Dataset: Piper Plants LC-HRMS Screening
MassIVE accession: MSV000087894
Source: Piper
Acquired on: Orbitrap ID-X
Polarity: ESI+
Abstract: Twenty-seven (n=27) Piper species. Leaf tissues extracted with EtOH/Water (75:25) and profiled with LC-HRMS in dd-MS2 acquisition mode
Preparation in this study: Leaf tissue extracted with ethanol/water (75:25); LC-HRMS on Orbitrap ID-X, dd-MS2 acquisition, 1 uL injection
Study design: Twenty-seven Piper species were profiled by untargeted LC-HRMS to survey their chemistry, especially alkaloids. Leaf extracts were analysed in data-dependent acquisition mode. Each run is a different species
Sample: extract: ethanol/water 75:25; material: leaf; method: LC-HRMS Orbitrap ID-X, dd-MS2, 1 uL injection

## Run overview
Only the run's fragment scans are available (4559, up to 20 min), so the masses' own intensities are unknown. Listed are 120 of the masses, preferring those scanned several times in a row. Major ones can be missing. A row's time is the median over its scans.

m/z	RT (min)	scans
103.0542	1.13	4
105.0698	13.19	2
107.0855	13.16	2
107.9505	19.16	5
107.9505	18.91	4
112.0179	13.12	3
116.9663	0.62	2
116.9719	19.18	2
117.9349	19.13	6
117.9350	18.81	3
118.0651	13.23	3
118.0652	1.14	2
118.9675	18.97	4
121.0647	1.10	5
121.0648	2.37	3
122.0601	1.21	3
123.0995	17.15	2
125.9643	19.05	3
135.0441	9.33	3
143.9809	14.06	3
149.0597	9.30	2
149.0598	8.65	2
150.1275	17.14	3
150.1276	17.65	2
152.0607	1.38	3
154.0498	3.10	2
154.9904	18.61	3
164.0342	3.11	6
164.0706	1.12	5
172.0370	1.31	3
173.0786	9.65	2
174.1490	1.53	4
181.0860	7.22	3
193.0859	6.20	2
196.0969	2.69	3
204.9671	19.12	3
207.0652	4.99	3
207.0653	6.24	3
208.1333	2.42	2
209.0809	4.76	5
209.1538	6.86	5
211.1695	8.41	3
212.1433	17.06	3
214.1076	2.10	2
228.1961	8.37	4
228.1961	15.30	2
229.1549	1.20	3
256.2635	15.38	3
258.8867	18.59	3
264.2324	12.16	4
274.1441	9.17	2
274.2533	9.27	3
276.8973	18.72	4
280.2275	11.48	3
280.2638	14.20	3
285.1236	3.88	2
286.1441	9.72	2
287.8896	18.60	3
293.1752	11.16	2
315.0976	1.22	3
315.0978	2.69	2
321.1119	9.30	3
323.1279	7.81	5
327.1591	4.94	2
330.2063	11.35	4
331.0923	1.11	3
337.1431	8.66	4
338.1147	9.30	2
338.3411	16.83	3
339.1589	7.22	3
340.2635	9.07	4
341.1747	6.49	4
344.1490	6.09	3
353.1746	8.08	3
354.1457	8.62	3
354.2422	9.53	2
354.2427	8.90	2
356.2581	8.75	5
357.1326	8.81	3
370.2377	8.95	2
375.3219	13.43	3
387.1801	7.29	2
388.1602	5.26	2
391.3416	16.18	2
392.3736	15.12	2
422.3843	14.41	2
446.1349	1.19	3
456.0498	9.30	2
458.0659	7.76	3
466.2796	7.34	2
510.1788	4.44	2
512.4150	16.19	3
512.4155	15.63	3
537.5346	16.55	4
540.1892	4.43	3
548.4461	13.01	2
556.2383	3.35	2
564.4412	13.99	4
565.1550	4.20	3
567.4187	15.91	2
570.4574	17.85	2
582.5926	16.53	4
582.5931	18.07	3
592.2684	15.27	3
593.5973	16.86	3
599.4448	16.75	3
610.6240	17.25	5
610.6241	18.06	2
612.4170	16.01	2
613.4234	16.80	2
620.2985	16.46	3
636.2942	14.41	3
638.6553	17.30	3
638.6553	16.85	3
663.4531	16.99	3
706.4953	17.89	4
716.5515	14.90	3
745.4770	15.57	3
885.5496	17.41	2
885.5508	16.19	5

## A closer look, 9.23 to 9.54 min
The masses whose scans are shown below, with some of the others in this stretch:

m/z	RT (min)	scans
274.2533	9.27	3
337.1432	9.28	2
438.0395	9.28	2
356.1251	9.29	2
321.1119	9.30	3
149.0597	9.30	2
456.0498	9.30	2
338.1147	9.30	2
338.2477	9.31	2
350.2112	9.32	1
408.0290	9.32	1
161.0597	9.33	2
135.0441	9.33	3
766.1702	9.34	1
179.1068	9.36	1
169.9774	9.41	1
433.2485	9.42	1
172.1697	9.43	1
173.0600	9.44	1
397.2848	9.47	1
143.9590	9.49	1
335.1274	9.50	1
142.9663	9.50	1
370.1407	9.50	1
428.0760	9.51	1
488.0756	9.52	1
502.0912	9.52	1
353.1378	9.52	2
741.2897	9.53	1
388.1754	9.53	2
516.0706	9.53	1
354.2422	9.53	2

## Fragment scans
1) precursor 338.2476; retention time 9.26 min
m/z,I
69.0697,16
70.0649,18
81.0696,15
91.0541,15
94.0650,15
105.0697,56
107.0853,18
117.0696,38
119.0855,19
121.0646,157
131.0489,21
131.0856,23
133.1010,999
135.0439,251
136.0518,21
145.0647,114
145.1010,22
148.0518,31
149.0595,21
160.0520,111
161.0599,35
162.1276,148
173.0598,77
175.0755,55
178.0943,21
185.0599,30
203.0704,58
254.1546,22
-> Ranked ion formulas (unconfirmed): C23H32NO+, score 0.57. Under C23H32NO+: fragments: 162.1276 C11H16N+, 145.0647 C10H9O+, 133.1010 C10H13+, 121.0646 C8H9O+, 105.0697 C8H9+. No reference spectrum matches.

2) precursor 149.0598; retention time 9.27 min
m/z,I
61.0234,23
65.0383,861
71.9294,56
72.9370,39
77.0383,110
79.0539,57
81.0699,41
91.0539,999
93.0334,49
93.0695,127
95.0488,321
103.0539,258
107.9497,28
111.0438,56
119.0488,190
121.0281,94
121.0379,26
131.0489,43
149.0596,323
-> The ion is C9H9O2+. May be an in-source fragment. (p = 1.00).
Peak formulas, by exact mass: 65.0383: C5H5+ (C4H4O2 lost); 77.0383: C6H5+ (C3H4O2 lost); 79.0539: C6H7+ (C3H2O2 lost); 91.0539: C7H7+ (C2H2O2 lost); 93.0334: C6H5O+ (C3H4O lost); 93.0695: C7H9+ (C2O2 lost); 95.0488: C6H7O+ (C3H2O lost); 103.0539: C8H7+ (CH2O2 lost); 111.0438: C6H7O2+ (C3H2 lost); 119.0488: C8H7O+ (CH2O lost); 121.0281: C7H5O2+ (C2H4 lost); 131.0489: C9H7O+ (H2O lost); 149.0596: precursor

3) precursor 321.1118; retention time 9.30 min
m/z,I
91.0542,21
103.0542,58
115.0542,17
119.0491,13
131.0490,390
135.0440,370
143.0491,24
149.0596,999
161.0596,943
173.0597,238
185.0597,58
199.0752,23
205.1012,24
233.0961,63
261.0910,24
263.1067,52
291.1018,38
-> The ion is C20H17O4+. (p = 0.99).
Peak formulas, by exact mass: 103.0542: C8H7+; 131.0490: C9H7O+; 135.0440: C8H7O2+; 149.0596: C9H9O2+; 161.0596: C10H9O2+; 173.0597: C11H9O2+; 185.0597: C12H9O2+; 233.0961: C17H13O+ (C3H4O3 lost); 263.1067: C18H15O2+ (C2H2O2 lost)

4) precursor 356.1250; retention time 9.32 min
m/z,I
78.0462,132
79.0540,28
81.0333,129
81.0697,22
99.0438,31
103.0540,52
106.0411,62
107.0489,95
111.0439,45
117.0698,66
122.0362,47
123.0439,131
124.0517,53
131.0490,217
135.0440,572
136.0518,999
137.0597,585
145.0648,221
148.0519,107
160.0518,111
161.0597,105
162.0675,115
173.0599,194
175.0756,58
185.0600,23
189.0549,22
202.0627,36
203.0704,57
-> Small ions: 137.0597 C8H9O2+, 123.0439 C7H7O2+, 117.0698 C9H9+, 107.0489 C7H7O+, 103.0540 C8H7+, 81.0333 C5H5O+. Ranked ion formulas (unconfirmed): C16H23NO6P+, score 0.40; C18H18N3O5+, score 0.13. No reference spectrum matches.

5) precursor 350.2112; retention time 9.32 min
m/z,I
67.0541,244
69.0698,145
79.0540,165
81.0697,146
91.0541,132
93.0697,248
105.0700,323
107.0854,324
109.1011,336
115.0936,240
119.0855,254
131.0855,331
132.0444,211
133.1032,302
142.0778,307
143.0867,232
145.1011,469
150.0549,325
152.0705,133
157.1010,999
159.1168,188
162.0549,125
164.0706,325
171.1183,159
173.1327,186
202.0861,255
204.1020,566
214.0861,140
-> Ranked ion formulas (unconfirmed): C23H28NO2+, score 0.79. Under C23H28NO2+: fragments: 214.0861 C13H12NO2+, 204.1020 C12H14NO2+, 202.0861 C12H12NO2+, 173.1327 C13H17+, 164.0706 C9H10NO2+, 162.0549 C9H8NO2+, 159.1168 C12H15+, 157.1010 C12H13+, 152.0705 C8H10NO2+, 150.0549 C8H8NO2+, 145.1011 C11H13+, 132.0444 C8H6NO+, 131.0855 C10H11+, 119.0855 C9H11+, 109.1011 C8H13+, 107.0854 C8H11+, 105.0700 C8H9+, 93.0697 C7H9+, 91.0541 C7H7+, 81.0697 C6H9+, 79.0540 C6H7+, 69.0698 C5H9+, 67.0541 C5H7+. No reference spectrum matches.

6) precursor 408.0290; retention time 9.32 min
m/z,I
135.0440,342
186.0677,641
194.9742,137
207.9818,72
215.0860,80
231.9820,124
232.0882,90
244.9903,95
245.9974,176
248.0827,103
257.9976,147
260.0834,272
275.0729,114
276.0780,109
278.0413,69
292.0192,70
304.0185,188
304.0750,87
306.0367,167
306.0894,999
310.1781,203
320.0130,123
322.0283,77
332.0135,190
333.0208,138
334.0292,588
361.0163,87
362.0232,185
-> Reads as calcium adduct ion (CaC17H17O7Cl+). (p = 0.67)

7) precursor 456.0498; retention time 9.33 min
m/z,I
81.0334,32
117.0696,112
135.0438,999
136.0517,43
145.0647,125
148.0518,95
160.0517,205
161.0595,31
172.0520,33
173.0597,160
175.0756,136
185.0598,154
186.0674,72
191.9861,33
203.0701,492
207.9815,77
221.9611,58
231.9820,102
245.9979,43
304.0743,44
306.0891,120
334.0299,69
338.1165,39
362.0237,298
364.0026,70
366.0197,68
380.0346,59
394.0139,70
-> Reads as calcium adduct ion (CaC18H21O9Cl+). (p = 0.52)

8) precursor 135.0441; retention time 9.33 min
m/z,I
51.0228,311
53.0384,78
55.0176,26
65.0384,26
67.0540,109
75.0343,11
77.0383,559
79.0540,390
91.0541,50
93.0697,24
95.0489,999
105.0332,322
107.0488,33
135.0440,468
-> The ion is C8H7O2+. (p = 1.00).
Peak formulas, by exact mass: 51.0228: C4H3+ (C4H4O2 lost); 53.0384: C4H5+ (C4H2O2 lost); 77.0383: C6H5+ (C2H2O2 lost); 79.0540: C6H7+ (C2O2 lost); 91.0541: C7H7+ (CO2 lost); 105.0332: C7H5O+ (CH2O lost); 135.0440: precursor

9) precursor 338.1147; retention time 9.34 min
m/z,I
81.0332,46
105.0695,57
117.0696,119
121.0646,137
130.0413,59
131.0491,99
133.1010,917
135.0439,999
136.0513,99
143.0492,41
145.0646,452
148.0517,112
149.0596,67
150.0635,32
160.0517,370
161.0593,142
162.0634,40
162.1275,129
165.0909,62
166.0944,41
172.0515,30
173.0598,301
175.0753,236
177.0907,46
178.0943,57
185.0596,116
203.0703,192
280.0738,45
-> Small ions: 165.0909 C10H13O2+, 162.1275 C11H16N+, 133.1010 C10H13+, 121.0646 C8H9O+, 117.0696 C9H9+, 105.0695 C8H9+. Ranked ion formulas (unconfirmed): C16H21NO5P+, score 0.40; C18H16N3O4+, score 0.10. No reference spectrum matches.

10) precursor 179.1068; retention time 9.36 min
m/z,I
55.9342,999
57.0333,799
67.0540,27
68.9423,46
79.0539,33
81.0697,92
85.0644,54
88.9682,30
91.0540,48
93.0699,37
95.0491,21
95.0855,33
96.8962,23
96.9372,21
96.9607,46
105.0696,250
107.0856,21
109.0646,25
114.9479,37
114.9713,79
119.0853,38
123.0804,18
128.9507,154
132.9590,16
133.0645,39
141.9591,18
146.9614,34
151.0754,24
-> C11H15O2+; most likely C11H14O2 as [M+H]+. No structure assigned. Much of the strong signal is not assigned to this ion.

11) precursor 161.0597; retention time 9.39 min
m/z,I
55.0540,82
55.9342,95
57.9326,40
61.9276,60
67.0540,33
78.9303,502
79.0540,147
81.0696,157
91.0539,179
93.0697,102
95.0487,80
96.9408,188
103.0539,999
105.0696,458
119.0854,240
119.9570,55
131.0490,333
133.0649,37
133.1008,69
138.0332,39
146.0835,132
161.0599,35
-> The ion is C10H9O2+. (p = 1.00).
Peak formulas, by exact mass: 79.0540: C6H7+ (C4H2O2 lost); 91.0539: C7H7+ (C3H2O2 lost); 95.0487: C6H7O+ (C4H2O lost); 103.0539: C8H7+ (C2H2O2 lost); 105.0696: C8H9+ (C2O2 lost); 131.0490: C9H7O+ (CH2O lost); 161.0599: precursor

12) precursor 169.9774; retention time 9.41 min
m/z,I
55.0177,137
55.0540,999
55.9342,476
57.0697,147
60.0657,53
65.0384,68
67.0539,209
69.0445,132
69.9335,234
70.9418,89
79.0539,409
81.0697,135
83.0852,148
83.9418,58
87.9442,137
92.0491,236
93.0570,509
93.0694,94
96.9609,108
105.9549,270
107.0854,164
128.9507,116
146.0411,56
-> No formula scored well. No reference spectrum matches.

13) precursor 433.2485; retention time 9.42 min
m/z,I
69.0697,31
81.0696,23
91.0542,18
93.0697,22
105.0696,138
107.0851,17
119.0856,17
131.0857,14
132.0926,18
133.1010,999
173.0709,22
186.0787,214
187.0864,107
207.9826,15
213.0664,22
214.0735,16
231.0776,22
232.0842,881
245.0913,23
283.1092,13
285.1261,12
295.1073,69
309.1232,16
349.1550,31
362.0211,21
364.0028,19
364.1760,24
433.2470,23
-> Ion formula probably C27H33N2O3+. (p = 0.53).
Peak formulas, by exact mass: 105.0696: C8H9+; 133.1010: C10H13+; 186.0787: C11H10N2O+•; 187.0864: C11H11N2O+; 232.0842: C12H12N2O3+•; 295.1073: C17H15N2O3+; 433.2470: precursor

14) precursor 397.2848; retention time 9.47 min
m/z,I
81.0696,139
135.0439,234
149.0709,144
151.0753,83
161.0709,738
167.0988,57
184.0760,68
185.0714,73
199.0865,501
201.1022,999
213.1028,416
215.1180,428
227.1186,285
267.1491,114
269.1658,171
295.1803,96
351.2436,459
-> Ion formula probably C25H37N2O2+. (p = 0.69).
Peak formulas, by exact mass: 81.0696: C6H9+; 135.0439: C8H7O2+; 149.0709: C8H9N2O+; 151.0753: C9H11O2+; 161.0709: C9H9N2O+; 184.0760: C12H10NO+; 185.0714: C11H9N2O+; 199.0865: C12H11N2O+; 201.1022: C12H13N2O+; 213.1028: C13H13N2O+; 215.1180: C13H15N2O+; 267.1491: C17H19N2O+; 295.1803: C19H23N2O+; 351.2436: C23H31N2O+ (C2H6O lost)

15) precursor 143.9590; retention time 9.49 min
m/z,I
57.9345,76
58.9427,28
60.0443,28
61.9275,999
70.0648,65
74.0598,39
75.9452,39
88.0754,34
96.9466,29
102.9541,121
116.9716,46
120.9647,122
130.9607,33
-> Likely inorganic or metal-containing ion. (p = 0.80)

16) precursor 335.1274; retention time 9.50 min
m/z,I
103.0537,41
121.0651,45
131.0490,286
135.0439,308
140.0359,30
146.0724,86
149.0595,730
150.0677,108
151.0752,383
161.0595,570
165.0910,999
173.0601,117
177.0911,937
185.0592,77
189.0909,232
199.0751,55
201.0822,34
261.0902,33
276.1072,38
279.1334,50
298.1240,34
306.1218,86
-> Ion formula probably C21H19O4+. (p = 0.89).
Peak formulas, by exact mass: 103.0537: C8H7+; 121.0651: C8H9O+; 131.0490: C9H7O+; 135.0439: C8H7O2+; 149.0595: C9H9O2+; 150.0677: C9H10O2+•; 151.0752: C9H11O2+; 161.0595: C10H9O2+; 165.0910: C10H13O2+; 173.0601: C11H9O2+; 177.0911: C11H13O2+; 185.0592: C12H9O2+; 189.0909: C12H13O2+; 199.0751: C13H11O2+

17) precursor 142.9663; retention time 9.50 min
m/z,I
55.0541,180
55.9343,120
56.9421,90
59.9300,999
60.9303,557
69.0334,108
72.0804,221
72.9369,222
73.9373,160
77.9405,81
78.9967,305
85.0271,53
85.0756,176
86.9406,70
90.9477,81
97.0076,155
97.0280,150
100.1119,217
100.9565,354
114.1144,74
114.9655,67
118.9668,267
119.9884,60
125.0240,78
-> Precursor loses C2H2O to 100.9565. No formula scored well. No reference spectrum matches.

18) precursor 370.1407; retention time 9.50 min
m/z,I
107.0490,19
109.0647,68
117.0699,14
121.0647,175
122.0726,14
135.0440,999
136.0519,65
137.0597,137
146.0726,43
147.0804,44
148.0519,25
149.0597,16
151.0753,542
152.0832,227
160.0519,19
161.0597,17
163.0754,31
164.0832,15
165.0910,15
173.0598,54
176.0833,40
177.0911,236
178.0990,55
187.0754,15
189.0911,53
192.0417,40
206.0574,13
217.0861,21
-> Ranked ion formulas (unconfirmed): C16H21FN3O6+, score 0.75. Top candidate: [M+H]+ of C16H20FN3O6. Under C16H21FN3O6+: assigned product ions: 178.0990 C6H13FN3O2+, 176.0833 C6H11FN3O2+, 152.0832 C4H11FN3O2+, 146.0726 C5H9FN3O+, 136.0519 C3H7FN3O2+, 121.0647 C8H9O+, 109.0647 C7H9O+. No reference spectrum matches.

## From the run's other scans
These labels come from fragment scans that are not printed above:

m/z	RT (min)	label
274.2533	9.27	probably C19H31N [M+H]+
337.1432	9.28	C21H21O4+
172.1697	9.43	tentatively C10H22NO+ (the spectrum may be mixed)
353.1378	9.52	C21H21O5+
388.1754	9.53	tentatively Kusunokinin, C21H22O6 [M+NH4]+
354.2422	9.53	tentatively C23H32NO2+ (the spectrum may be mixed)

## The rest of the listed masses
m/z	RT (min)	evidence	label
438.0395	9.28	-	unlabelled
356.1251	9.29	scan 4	unlabelled
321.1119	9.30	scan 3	C20H17O4+
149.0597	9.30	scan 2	C9H9O2+
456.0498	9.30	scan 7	probably a calcium adduct ion
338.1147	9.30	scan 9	unlabelled
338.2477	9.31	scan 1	unlabelled
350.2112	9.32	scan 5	unlabelled
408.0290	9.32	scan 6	probably a calcium adduct ion
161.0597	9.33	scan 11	C10H9O2+
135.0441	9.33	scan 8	C8H7O2+
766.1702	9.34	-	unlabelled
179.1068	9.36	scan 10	probably C11H14O2 [M+H]+ (the spectrum may be mixed)
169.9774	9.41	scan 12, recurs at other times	unlabelled (perhaps background, or a peak's tail)
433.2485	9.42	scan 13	tentatively C27H33N2O3+
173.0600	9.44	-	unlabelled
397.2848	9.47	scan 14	tentatively C25H37N2O2+
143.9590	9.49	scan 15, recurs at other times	probably an inorganic or metal-containing ion (perhaps background, or a peak's tail)
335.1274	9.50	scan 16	tentatively C21H19O4+
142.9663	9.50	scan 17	unlabelled
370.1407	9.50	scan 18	unlabelled
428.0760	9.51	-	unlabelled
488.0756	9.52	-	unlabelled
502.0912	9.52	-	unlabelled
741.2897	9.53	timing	probably [2M+H]+ of the molecule that gives 388.1754 (tentatively Kusunokinin)
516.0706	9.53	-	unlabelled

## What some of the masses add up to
- At 9.53 min, 2 masses probably come from one molecule, tentatively Kusunokinin (C21H22O6): 388.1754 [M+NH4]+ and 741.2897 [2M+H]+.